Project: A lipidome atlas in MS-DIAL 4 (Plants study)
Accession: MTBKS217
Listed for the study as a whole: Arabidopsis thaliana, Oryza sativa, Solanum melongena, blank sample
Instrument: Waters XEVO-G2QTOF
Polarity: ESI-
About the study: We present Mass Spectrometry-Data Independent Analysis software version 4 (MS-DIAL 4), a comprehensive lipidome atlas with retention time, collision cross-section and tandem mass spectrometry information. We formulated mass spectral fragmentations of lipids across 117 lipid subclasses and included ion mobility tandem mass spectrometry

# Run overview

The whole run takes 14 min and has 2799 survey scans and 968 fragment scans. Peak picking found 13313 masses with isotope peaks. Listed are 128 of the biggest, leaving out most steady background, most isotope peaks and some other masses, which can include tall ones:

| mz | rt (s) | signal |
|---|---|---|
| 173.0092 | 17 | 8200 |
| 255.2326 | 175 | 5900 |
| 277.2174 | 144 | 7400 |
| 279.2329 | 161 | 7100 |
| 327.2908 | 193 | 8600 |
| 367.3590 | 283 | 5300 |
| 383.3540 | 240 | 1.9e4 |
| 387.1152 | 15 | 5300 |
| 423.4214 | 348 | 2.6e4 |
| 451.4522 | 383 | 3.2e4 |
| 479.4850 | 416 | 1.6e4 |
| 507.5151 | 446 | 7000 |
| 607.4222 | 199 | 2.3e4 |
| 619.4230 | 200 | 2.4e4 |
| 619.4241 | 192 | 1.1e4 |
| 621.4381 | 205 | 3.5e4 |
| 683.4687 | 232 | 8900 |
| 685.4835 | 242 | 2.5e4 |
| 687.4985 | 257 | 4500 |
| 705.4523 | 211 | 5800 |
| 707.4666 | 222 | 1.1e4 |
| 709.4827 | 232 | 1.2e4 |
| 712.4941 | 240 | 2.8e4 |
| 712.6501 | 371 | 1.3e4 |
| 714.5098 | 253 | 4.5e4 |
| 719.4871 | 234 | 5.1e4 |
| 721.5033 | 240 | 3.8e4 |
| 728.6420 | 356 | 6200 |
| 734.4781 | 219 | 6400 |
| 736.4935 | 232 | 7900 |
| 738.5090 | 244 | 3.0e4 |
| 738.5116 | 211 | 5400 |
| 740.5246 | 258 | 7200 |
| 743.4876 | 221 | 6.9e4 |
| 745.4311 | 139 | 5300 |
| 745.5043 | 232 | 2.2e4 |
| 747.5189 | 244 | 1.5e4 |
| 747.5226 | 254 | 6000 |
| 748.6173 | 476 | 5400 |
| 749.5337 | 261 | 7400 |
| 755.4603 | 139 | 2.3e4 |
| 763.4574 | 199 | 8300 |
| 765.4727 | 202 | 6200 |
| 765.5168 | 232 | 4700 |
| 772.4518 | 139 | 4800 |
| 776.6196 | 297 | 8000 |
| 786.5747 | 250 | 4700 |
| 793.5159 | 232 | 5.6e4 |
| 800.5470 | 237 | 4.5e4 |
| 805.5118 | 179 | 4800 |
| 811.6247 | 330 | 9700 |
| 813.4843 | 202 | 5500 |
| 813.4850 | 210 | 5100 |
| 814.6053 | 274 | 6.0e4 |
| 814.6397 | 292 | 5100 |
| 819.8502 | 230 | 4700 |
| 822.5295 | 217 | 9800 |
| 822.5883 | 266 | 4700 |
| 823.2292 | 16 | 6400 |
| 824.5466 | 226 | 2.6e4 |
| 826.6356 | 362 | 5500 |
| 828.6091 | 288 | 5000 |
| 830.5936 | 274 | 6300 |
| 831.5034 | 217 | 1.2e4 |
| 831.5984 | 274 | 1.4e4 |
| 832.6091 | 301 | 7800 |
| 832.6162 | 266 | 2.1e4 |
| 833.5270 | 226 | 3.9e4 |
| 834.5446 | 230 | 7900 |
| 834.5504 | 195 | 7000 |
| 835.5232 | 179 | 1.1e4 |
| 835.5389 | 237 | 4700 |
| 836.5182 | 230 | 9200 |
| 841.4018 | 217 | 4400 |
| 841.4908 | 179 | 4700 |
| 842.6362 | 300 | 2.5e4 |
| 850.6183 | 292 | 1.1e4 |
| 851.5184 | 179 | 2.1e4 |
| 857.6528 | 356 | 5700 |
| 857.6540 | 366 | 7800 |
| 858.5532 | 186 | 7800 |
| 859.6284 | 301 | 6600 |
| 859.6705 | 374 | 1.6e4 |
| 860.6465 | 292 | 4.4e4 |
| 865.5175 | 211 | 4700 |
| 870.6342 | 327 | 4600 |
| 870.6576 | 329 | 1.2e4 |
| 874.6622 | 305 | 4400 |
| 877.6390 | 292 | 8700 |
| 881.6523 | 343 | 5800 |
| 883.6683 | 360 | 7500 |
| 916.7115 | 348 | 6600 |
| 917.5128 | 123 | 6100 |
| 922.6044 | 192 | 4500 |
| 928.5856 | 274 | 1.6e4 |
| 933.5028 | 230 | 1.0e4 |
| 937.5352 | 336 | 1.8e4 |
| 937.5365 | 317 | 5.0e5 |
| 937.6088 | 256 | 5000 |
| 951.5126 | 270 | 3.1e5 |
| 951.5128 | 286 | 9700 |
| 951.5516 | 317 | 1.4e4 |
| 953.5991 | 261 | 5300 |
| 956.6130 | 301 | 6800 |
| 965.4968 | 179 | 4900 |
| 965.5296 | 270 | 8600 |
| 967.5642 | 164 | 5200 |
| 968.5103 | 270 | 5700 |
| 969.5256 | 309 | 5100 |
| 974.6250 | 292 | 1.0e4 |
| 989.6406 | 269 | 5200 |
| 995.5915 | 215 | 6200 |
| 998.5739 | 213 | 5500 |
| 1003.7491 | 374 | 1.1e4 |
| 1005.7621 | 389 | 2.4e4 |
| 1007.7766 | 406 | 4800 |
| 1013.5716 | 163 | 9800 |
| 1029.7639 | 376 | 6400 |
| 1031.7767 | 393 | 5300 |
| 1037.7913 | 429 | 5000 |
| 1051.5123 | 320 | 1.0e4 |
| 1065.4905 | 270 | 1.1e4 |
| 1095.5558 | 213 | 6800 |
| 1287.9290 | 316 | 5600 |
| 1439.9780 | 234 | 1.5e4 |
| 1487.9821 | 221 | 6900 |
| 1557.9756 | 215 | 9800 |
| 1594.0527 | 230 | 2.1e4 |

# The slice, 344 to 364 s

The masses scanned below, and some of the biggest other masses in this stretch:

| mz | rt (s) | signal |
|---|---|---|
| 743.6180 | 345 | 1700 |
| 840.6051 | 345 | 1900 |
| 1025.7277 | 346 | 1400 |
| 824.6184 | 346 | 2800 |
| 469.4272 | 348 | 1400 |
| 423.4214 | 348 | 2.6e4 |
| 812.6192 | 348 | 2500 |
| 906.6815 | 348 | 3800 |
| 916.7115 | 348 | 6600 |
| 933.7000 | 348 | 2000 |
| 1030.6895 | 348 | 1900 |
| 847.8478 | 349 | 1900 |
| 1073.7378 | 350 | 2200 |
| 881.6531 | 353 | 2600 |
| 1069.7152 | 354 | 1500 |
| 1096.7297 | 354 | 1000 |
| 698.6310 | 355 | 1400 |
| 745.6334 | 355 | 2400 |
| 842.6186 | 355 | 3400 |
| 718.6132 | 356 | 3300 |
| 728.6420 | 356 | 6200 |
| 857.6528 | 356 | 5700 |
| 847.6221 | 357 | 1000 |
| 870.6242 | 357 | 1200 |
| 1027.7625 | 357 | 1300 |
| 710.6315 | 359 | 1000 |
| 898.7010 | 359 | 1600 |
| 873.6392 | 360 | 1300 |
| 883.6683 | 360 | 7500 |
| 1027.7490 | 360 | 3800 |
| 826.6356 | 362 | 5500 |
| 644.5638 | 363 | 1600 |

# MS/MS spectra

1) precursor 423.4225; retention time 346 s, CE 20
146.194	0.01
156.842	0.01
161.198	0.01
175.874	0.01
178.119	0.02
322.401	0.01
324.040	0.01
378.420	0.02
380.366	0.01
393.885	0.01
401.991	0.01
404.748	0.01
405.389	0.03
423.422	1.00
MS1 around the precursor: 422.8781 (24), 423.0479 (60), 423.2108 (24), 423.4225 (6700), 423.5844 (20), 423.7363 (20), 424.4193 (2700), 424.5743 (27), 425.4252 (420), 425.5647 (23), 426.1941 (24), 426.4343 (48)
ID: Ion formula probably C28H55O2-. This scan alone may not settle the call.

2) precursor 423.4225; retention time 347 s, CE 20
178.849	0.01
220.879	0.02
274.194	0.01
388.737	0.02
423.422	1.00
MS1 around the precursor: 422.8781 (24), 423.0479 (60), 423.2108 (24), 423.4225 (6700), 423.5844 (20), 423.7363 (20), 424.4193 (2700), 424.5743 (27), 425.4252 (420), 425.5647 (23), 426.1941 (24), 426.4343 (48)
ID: Ion formula probably C28H55O2-.

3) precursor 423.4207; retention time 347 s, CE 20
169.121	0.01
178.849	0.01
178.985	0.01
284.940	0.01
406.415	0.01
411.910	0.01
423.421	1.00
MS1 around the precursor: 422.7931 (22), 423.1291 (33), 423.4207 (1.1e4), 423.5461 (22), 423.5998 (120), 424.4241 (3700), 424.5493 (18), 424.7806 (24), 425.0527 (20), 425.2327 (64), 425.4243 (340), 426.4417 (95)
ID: Composition C28H55O2-; not identified further. This scan alone may not settle the call.

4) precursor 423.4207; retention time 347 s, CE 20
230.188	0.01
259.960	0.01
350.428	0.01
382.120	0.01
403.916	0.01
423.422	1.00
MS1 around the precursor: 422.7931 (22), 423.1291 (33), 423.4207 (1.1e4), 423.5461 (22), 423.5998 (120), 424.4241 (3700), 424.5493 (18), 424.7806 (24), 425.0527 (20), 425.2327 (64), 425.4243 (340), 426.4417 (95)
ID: Ion formula probably C28H55O2-.

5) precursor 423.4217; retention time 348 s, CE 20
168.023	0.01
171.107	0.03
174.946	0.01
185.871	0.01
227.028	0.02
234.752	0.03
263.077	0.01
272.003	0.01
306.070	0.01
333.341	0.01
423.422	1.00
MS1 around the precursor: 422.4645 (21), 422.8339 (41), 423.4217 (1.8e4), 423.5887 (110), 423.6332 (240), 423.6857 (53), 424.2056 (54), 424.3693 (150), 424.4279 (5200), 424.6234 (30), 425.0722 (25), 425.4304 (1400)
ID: Ion formula probably C28H55O2-.

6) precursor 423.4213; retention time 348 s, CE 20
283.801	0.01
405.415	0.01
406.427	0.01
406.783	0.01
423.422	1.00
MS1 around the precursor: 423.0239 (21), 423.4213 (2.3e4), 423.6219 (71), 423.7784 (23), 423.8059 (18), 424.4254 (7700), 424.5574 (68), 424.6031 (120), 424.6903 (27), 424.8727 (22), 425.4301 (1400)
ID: Ion formula probably C28H55O2-.

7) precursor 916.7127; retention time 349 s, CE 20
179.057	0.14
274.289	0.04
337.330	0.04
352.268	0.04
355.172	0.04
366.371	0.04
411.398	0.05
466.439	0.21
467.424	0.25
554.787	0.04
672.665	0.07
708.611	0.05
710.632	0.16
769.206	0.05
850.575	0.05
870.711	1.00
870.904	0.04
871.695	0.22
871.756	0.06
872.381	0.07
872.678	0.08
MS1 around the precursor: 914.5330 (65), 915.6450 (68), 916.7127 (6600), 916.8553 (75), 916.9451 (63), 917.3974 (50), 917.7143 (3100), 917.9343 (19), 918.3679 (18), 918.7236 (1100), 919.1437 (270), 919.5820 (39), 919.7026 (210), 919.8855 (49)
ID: Composition C51H98NO12-; not identified further. This scan alone may not settle the call.

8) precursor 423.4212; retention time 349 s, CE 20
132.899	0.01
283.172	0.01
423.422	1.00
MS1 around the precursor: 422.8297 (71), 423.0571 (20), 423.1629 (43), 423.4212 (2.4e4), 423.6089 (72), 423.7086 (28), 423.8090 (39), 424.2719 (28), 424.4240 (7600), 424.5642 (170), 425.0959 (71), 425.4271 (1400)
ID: Ion formula probably C28H55O2-. This scan alone may not settle the call.

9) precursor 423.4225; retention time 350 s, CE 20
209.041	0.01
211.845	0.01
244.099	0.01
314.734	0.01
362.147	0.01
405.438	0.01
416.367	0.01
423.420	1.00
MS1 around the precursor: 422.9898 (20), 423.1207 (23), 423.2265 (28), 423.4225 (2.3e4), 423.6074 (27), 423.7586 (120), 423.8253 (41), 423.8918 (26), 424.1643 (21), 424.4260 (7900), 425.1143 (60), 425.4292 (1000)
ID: Ion formula probably C28H55O2-.

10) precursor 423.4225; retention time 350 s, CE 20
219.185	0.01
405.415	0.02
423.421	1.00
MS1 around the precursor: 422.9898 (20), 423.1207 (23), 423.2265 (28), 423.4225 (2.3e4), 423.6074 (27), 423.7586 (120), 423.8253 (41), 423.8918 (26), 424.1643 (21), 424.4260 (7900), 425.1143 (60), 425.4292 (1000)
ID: Composition C28H55O2-; not identified further. This scan alone may not settle the call.

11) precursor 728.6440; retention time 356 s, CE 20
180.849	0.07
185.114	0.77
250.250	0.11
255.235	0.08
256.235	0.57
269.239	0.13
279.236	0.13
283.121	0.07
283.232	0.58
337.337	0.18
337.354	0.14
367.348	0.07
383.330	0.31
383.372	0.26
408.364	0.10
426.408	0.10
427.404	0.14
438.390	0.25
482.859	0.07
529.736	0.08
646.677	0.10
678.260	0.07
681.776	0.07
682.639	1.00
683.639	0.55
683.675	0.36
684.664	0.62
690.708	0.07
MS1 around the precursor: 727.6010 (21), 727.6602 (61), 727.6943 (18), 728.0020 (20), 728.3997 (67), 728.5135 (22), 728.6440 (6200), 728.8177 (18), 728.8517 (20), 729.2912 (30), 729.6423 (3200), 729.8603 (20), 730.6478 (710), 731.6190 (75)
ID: Composition C43H86NO7-; not identified further. This scan alone may not settle the call.

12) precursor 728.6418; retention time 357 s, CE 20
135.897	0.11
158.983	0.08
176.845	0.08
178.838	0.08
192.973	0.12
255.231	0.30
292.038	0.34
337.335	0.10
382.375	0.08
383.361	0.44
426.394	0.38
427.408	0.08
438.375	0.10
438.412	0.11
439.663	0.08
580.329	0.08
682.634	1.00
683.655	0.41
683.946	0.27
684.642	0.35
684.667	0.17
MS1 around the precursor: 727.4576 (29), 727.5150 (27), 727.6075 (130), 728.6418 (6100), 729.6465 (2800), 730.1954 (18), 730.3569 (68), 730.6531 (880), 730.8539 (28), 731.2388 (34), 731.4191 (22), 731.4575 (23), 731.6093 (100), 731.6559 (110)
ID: Composition C43H86NO7-; not identified further.

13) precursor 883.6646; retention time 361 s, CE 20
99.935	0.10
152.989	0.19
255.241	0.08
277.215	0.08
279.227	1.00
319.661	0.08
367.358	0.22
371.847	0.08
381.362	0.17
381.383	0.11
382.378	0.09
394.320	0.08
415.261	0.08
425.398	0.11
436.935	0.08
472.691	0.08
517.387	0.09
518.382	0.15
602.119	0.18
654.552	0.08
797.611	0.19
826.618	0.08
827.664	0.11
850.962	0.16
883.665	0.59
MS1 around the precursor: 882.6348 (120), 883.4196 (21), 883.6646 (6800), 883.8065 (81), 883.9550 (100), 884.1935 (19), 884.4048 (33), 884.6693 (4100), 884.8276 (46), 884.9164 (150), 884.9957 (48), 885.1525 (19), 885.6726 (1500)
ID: Ion formula probably C54H91O9-. This scan alone may not settle the call. Some main peaks are unassigned, so the spectrum may be mixed.

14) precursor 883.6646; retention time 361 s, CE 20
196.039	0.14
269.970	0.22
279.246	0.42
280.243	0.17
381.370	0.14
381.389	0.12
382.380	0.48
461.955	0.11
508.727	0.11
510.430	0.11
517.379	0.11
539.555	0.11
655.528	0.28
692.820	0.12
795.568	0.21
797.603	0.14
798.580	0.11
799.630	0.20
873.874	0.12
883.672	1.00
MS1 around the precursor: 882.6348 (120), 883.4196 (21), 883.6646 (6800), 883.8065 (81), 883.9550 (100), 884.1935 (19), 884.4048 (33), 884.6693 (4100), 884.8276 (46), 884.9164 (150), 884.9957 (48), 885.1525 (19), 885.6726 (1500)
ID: Ion formula probably C54H91O9-. This scan alone may not settle the call.

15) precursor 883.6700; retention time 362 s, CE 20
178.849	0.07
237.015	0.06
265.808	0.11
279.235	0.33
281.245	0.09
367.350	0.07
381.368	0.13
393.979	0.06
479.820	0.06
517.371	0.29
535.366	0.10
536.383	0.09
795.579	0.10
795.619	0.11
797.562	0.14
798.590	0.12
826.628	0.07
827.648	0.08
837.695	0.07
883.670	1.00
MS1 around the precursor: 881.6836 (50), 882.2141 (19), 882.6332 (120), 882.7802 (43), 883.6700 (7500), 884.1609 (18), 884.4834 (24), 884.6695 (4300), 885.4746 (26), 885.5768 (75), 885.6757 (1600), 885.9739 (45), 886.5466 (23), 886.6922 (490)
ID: Ion formula probably C54H91O9-. This scan alone may not settle the call.

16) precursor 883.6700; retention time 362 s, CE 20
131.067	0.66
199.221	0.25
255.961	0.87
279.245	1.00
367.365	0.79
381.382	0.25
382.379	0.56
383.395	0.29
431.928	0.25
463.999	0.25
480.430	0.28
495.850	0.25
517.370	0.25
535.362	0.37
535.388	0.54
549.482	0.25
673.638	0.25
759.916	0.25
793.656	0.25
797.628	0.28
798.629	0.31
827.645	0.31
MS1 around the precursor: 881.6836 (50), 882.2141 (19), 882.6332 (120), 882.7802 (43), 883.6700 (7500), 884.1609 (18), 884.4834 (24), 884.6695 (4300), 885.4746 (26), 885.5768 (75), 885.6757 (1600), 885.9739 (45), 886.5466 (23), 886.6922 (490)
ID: Ion formula probably C54H91O9-. This scan alone may not settle the call.

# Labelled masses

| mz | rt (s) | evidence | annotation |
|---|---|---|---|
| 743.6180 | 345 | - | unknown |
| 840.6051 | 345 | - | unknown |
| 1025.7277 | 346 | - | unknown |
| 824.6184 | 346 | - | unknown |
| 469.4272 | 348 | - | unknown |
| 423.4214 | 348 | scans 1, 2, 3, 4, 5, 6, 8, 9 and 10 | tentatively C28H55O2- |
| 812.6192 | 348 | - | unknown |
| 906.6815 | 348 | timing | probably [M+Cl]- of the molecule that gives 916.7115 (C50H97NO10) |
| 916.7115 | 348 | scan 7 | probably C51H98NO12-, which with 906.6815 and 933.7000 fits [M+HCOO]- of C50H97NO10 |
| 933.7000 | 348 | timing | probably [M+NO3]- of the molecule that gives 916.7115 (C50H97NO10) |
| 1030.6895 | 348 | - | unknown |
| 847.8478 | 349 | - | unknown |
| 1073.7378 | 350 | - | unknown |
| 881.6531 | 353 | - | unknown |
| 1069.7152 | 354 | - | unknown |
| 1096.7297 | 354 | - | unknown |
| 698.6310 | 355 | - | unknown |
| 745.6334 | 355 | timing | probably [M+NO3]- of the molecule that gives 728.6420 (C42H85NO5) |
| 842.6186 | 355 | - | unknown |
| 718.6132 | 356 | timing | probably [M+Cl]- of the molecule that gives 728.6420 (C42H85NO5) |
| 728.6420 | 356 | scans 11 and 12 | probably C43H86NO7-, which with 718.6132 and 745.6334 fits [M+HCOO]- of C42H85NO5 |
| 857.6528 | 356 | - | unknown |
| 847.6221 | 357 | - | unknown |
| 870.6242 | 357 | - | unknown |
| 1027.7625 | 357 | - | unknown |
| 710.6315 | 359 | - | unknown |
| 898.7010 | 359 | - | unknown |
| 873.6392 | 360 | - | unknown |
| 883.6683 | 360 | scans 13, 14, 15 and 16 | tentatively C54H91O9- (the spectrum may be mixed) |
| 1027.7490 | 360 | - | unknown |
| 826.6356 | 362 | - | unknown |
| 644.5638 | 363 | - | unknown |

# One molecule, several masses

- At 348 s, 3 masses probably come from one molecule, C50H97NO10: 916.7115 [M+HCOO]-, 906.6815 [M+Cl]- and 933.7000 [M+NO3]-.
- At 356 s, 3 masses probably come from one molecule, C42H85NO5: 728.6420 [M+HCOO]-, 718.6132 [M+Cl]- and 745.6334 [M+NO3]-.